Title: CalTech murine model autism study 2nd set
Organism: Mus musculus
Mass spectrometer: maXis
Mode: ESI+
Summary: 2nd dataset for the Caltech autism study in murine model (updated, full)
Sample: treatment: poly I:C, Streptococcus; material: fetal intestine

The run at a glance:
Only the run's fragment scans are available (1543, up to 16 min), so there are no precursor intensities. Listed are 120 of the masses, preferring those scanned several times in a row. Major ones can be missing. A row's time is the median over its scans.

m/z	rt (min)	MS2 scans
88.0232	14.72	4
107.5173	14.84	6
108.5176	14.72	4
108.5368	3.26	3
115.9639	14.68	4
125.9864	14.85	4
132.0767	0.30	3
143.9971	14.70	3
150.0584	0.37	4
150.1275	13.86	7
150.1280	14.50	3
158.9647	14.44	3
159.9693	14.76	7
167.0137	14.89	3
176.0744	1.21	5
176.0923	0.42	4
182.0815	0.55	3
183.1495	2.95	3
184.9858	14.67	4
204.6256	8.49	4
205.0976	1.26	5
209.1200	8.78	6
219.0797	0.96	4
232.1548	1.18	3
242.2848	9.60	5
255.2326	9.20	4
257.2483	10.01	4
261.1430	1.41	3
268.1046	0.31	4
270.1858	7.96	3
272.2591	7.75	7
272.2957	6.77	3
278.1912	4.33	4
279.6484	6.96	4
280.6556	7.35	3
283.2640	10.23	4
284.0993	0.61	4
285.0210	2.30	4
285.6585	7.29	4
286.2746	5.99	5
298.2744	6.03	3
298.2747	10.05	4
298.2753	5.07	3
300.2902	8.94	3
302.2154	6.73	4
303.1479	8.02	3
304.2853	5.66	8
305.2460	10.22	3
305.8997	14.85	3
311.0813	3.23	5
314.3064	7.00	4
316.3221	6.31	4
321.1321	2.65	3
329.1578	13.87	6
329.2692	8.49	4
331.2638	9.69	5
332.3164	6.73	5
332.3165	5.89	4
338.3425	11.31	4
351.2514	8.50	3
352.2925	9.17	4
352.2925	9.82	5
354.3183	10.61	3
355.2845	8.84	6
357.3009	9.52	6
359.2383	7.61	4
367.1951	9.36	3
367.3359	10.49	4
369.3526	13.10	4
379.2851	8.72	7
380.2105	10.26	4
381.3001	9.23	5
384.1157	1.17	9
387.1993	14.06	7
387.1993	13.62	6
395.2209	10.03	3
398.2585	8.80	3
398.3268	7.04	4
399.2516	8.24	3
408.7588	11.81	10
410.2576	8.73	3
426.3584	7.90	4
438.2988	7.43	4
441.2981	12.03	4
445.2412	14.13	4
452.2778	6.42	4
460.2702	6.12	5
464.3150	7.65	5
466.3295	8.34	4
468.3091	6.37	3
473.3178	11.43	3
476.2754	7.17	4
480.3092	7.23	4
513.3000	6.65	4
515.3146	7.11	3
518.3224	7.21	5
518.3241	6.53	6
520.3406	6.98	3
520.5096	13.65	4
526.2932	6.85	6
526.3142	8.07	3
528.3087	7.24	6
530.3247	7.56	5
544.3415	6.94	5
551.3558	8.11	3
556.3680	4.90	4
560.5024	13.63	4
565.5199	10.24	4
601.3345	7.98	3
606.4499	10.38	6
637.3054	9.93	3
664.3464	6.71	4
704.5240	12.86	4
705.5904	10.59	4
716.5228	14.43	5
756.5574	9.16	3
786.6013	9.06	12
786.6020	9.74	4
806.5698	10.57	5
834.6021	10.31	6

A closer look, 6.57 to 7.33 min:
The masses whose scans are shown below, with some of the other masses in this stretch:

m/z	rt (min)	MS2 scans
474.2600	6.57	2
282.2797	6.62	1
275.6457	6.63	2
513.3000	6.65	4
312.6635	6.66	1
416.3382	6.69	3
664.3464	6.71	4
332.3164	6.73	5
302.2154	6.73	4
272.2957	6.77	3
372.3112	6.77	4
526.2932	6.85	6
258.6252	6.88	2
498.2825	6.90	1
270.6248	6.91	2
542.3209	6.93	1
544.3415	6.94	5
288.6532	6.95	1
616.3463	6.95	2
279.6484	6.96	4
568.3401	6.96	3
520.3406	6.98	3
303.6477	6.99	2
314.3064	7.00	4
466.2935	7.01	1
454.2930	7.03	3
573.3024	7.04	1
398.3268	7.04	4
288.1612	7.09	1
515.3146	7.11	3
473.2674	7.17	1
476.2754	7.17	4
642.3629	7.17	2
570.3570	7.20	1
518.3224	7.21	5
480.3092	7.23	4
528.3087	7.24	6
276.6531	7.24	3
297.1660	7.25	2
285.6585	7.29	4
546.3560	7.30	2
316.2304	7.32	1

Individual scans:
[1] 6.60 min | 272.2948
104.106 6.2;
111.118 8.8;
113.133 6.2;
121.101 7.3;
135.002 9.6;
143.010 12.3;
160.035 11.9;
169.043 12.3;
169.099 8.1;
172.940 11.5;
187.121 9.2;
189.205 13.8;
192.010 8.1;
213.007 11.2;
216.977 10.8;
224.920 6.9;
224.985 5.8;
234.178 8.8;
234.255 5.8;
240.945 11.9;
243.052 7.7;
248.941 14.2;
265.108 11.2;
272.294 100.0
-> Ion formula probably C17H38NO+. May be an in-source fragment. Much of the strong signal is not assigned to this ion.

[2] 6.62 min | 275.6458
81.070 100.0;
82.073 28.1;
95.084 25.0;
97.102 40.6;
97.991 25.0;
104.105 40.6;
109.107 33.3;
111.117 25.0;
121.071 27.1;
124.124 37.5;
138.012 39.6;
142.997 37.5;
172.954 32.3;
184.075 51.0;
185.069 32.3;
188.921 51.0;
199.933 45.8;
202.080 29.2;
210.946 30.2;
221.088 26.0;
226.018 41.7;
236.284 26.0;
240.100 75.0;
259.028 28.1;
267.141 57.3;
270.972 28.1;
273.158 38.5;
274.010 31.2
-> No confident formula. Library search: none.

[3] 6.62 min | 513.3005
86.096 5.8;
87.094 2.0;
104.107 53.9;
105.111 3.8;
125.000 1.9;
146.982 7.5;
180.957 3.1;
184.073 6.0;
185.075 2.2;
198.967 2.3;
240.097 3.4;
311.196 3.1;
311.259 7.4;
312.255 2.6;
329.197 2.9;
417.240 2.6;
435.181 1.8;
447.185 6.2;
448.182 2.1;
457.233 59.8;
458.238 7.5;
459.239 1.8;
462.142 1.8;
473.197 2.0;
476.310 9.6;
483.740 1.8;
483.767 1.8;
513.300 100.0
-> Small ions: 104.107 C5H14NO+, 86.096 C5H12N+. Commonly read as 104.107 (choline), though other structures fit. No confident formula. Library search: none.

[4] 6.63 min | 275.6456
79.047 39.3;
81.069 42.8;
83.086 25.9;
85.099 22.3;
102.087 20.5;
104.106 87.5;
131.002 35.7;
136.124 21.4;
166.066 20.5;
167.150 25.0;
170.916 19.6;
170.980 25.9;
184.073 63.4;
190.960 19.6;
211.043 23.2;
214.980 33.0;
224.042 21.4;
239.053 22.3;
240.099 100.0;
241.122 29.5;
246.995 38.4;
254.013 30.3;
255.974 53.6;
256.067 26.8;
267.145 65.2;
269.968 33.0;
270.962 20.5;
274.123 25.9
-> No confident formula. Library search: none.

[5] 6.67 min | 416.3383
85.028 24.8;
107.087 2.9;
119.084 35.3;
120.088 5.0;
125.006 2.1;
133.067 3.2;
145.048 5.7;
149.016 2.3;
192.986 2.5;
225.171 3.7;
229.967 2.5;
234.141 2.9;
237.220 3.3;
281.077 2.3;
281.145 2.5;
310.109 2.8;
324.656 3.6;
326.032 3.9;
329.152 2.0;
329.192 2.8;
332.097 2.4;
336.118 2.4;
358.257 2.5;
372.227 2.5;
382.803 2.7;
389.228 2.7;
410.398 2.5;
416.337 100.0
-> Small ions: 85.028 C4H5O2+. No confident formula. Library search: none.

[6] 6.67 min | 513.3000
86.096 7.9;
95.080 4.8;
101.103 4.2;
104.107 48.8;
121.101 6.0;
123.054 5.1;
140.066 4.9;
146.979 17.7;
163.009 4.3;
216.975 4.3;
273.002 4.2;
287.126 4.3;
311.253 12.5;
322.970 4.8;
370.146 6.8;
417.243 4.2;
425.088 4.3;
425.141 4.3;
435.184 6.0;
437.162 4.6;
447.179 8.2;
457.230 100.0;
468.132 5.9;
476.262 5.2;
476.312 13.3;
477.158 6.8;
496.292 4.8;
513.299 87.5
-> Small ions: 121.101 C9H13+, 104.107 C5H14NO+, 86.096 C5H12N+. Commonly read as 104.107 (choline), though other structures fit. No confident formula. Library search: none.

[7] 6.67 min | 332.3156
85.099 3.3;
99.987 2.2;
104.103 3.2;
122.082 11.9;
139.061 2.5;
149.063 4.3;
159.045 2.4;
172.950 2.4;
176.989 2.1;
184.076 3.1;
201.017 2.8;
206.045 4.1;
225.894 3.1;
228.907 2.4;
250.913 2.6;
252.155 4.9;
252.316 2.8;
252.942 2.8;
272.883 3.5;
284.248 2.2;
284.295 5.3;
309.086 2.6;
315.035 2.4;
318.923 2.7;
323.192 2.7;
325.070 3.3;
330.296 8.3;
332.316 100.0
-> Ion formula probably C19H42NO3+. A better scan would help confirm this.

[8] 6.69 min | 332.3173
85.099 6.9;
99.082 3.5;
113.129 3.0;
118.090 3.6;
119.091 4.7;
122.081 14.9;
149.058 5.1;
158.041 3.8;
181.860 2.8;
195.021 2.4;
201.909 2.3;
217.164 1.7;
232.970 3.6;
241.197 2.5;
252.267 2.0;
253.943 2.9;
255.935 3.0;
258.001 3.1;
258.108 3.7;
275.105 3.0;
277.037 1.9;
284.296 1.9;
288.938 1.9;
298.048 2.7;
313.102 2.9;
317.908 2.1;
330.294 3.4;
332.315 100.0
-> Ion formula probably C19H42NO3+. A better scan would help confirm this.

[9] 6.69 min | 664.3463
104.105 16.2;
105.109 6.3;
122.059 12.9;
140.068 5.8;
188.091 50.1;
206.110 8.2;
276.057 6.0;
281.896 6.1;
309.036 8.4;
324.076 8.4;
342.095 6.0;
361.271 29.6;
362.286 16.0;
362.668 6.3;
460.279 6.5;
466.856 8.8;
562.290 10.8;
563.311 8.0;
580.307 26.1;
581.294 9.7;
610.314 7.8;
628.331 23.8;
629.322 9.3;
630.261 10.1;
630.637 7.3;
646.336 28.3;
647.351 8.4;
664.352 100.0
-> Precursor loses H2O to 646.336, 3 H2O to 610.314. No confident formula. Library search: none.

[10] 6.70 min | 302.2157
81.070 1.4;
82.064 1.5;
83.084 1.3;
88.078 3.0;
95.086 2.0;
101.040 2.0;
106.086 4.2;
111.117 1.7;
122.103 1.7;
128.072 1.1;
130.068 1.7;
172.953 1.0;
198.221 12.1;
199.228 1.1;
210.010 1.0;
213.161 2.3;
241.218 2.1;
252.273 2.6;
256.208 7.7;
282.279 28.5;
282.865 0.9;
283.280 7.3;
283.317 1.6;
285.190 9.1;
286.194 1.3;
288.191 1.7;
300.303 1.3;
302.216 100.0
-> Precursor loses NH3 to 285.190. Peaks explained: 241.218 C15H29O2+, 106.086 C4H12NO2+, 101.040 C8H5+, 95.086 C7H11+. Ion formula probably C16H32NO2S+.

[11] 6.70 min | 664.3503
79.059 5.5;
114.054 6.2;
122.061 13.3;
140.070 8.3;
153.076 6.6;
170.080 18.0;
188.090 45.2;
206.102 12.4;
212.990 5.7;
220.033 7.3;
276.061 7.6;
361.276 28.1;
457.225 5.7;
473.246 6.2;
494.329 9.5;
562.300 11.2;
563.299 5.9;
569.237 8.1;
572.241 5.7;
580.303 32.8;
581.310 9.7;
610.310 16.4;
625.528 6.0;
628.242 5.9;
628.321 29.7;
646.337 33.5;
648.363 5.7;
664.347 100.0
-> Fragment formulas: 646.337 C39H44N5O4+, 473.246 C29H33N2O4+, 457.225 C27H29N4O3+, 276.061 C12H10N3O5+, 153.076 C5H13O5+, 140.070 C7H10NO2+. Ion formula probably C39H46N5O5+. Estimated probability 0.53.

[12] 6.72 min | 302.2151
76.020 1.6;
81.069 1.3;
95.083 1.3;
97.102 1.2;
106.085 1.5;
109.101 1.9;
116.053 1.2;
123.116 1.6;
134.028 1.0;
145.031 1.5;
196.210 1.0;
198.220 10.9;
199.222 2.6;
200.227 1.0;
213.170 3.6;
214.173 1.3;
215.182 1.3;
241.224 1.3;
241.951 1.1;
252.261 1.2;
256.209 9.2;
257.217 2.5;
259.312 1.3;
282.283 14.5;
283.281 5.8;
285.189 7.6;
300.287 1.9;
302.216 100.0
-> Precursor loses NH3 to 285.189, CH2O2 to 256.209. Assigned ions: 285.189 C16H29O2S+, 256.209 C15H30NS+. Ion formula probably C16H32NO2S+.

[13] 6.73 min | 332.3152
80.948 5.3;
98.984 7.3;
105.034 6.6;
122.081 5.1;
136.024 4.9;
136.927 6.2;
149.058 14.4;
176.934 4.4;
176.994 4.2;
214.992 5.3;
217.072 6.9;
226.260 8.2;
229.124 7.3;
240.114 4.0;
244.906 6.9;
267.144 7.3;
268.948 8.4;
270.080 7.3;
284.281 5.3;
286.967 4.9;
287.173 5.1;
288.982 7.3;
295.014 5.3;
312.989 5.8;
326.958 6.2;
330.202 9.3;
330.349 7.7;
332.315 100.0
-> Ion formula probably C19H42NO3+. A better scan would help confirm this.

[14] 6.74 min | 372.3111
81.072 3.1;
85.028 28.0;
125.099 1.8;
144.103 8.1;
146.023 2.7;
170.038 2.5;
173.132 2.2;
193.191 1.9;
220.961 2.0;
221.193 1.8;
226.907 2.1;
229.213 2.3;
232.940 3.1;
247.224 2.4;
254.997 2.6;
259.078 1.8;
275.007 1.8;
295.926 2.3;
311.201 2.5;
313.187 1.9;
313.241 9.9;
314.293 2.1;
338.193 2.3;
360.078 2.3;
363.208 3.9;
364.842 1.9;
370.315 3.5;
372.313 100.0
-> Assigned ions: 144.103 C7H14NO2+, 85.028 C4H5O2+. Composition C21H42NO4+; not identified further. Estimated probability 0.98. Likely class: Fatty Acyls.

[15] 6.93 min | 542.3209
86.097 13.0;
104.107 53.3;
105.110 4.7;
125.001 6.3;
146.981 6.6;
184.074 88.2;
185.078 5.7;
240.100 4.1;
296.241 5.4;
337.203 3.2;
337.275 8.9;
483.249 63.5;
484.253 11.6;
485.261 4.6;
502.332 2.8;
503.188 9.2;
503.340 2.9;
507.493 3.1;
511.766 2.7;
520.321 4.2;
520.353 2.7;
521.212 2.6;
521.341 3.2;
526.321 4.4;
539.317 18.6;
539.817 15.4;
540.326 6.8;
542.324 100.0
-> Composition C26H50NNaO7P+; not identified further. Estimated probability 0.98. Likely class: Glycerophospholipids.

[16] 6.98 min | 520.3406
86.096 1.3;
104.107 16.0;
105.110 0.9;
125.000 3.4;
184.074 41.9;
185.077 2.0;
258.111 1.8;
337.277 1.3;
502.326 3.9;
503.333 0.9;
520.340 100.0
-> Assigned product ions: 258.111 C8H21NO6P+, 184.074 C5H15NO4P+, 125.000 C2H6O4P+, 104.107 C5H14NO+. lysophosphatidylcholine; LPC 18:2; C26H50NO7P; [M+H]+. Double-bond position and branching are not determined.

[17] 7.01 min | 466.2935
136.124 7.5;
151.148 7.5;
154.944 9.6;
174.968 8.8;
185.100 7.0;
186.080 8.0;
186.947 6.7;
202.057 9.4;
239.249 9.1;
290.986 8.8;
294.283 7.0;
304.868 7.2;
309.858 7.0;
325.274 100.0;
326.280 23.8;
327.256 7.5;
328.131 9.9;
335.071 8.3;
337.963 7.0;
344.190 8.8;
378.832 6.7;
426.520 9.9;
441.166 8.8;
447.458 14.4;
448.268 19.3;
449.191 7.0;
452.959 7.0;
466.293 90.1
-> Assigned product ions: 325.274 C20H37O3+, 151.148 C11H19+. lysophosphatidylethanolamine; LPE 17:1; C22H44NO7P; [M+H]+.

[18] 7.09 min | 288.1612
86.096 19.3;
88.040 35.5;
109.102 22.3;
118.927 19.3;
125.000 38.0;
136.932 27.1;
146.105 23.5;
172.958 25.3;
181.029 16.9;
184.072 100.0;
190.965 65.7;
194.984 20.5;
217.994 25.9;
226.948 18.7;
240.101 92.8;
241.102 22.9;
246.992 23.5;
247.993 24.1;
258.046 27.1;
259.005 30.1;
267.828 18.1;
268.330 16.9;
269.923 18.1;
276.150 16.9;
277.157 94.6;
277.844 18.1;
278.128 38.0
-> Small ions: 109.102 C8H13+, 86.096 C5H12N+. No confident formula. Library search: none.

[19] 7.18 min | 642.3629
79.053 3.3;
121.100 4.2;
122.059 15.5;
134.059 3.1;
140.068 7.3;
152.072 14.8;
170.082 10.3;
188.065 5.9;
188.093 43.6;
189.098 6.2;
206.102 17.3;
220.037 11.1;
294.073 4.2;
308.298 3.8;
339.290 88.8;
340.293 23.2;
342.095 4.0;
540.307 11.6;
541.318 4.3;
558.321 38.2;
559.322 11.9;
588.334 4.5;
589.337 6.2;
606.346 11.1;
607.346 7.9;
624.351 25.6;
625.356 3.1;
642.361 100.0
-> Precursor loses H2O to 624.351. Small ions: 170.082 C8H12NO3+. No confident formula. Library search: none.

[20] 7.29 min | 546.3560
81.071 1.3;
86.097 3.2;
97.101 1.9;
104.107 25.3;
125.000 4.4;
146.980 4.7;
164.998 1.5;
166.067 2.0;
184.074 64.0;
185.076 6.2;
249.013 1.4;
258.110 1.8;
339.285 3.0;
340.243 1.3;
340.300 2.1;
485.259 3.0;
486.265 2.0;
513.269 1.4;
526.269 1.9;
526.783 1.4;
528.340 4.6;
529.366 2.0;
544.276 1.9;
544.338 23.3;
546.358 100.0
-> Assigned ions: 184.074 C5H15NO4P+, 125.000 C2H6O4P+, 104.107 C5H14NO+. C28H53NO7P+; most likely C28H52NO7P as [M+H]+. No structure assigned. Estimated probability 0.96. Likely class: Glycerophospholipids.

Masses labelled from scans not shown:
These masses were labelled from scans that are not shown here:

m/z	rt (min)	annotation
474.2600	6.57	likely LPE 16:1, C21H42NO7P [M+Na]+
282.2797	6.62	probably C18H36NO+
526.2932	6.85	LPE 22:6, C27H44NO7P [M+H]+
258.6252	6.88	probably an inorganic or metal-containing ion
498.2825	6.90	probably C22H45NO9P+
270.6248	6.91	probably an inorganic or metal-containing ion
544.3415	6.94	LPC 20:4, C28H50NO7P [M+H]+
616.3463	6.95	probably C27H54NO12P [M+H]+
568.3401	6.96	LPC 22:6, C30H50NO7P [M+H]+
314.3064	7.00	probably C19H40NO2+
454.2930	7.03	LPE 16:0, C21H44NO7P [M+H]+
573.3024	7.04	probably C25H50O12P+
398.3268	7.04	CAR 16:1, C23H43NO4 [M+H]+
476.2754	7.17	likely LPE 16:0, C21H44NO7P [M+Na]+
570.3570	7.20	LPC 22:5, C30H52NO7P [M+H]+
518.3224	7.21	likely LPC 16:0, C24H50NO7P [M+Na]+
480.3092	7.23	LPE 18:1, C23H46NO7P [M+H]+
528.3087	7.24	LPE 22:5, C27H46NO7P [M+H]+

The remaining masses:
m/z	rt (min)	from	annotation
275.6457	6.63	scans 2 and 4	no label
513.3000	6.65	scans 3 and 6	no label
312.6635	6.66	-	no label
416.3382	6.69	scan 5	no label
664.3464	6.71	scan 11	tentatively C39H46N5O5+
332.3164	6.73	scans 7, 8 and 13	tentatively C19H42NO3+
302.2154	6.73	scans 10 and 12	tentatively C16H32NO2S+
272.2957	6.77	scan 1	tentatively C17H38NO+ (the spectrum may be mixed)
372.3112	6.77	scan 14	C21H42NO4+
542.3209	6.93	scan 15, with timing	probably [M+Na]+ of the molecule that gives 520.3406 (LPC 18:2)
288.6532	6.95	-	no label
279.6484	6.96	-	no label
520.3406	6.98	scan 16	LPC 18:2, C26H50NO7P [M+H]+
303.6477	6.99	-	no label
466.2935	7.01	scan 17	LPE 17:1, C22H44NO7P [M+H]+
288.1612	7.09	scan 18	no label
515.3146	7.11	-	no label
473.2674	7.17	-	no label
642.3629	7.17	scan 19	no label
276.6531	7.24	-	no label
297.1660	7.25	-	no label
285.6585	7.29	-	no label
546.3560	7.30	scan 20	probably C28H52NO7P [M+H]+
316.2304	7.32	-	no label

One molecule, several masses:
- At 6.98 min, 2 masses probably come from one molecule, LPC 18:2 (C26H50NO7P): 520.3406 [M+H]+ and 542.3209 [M+Na]+.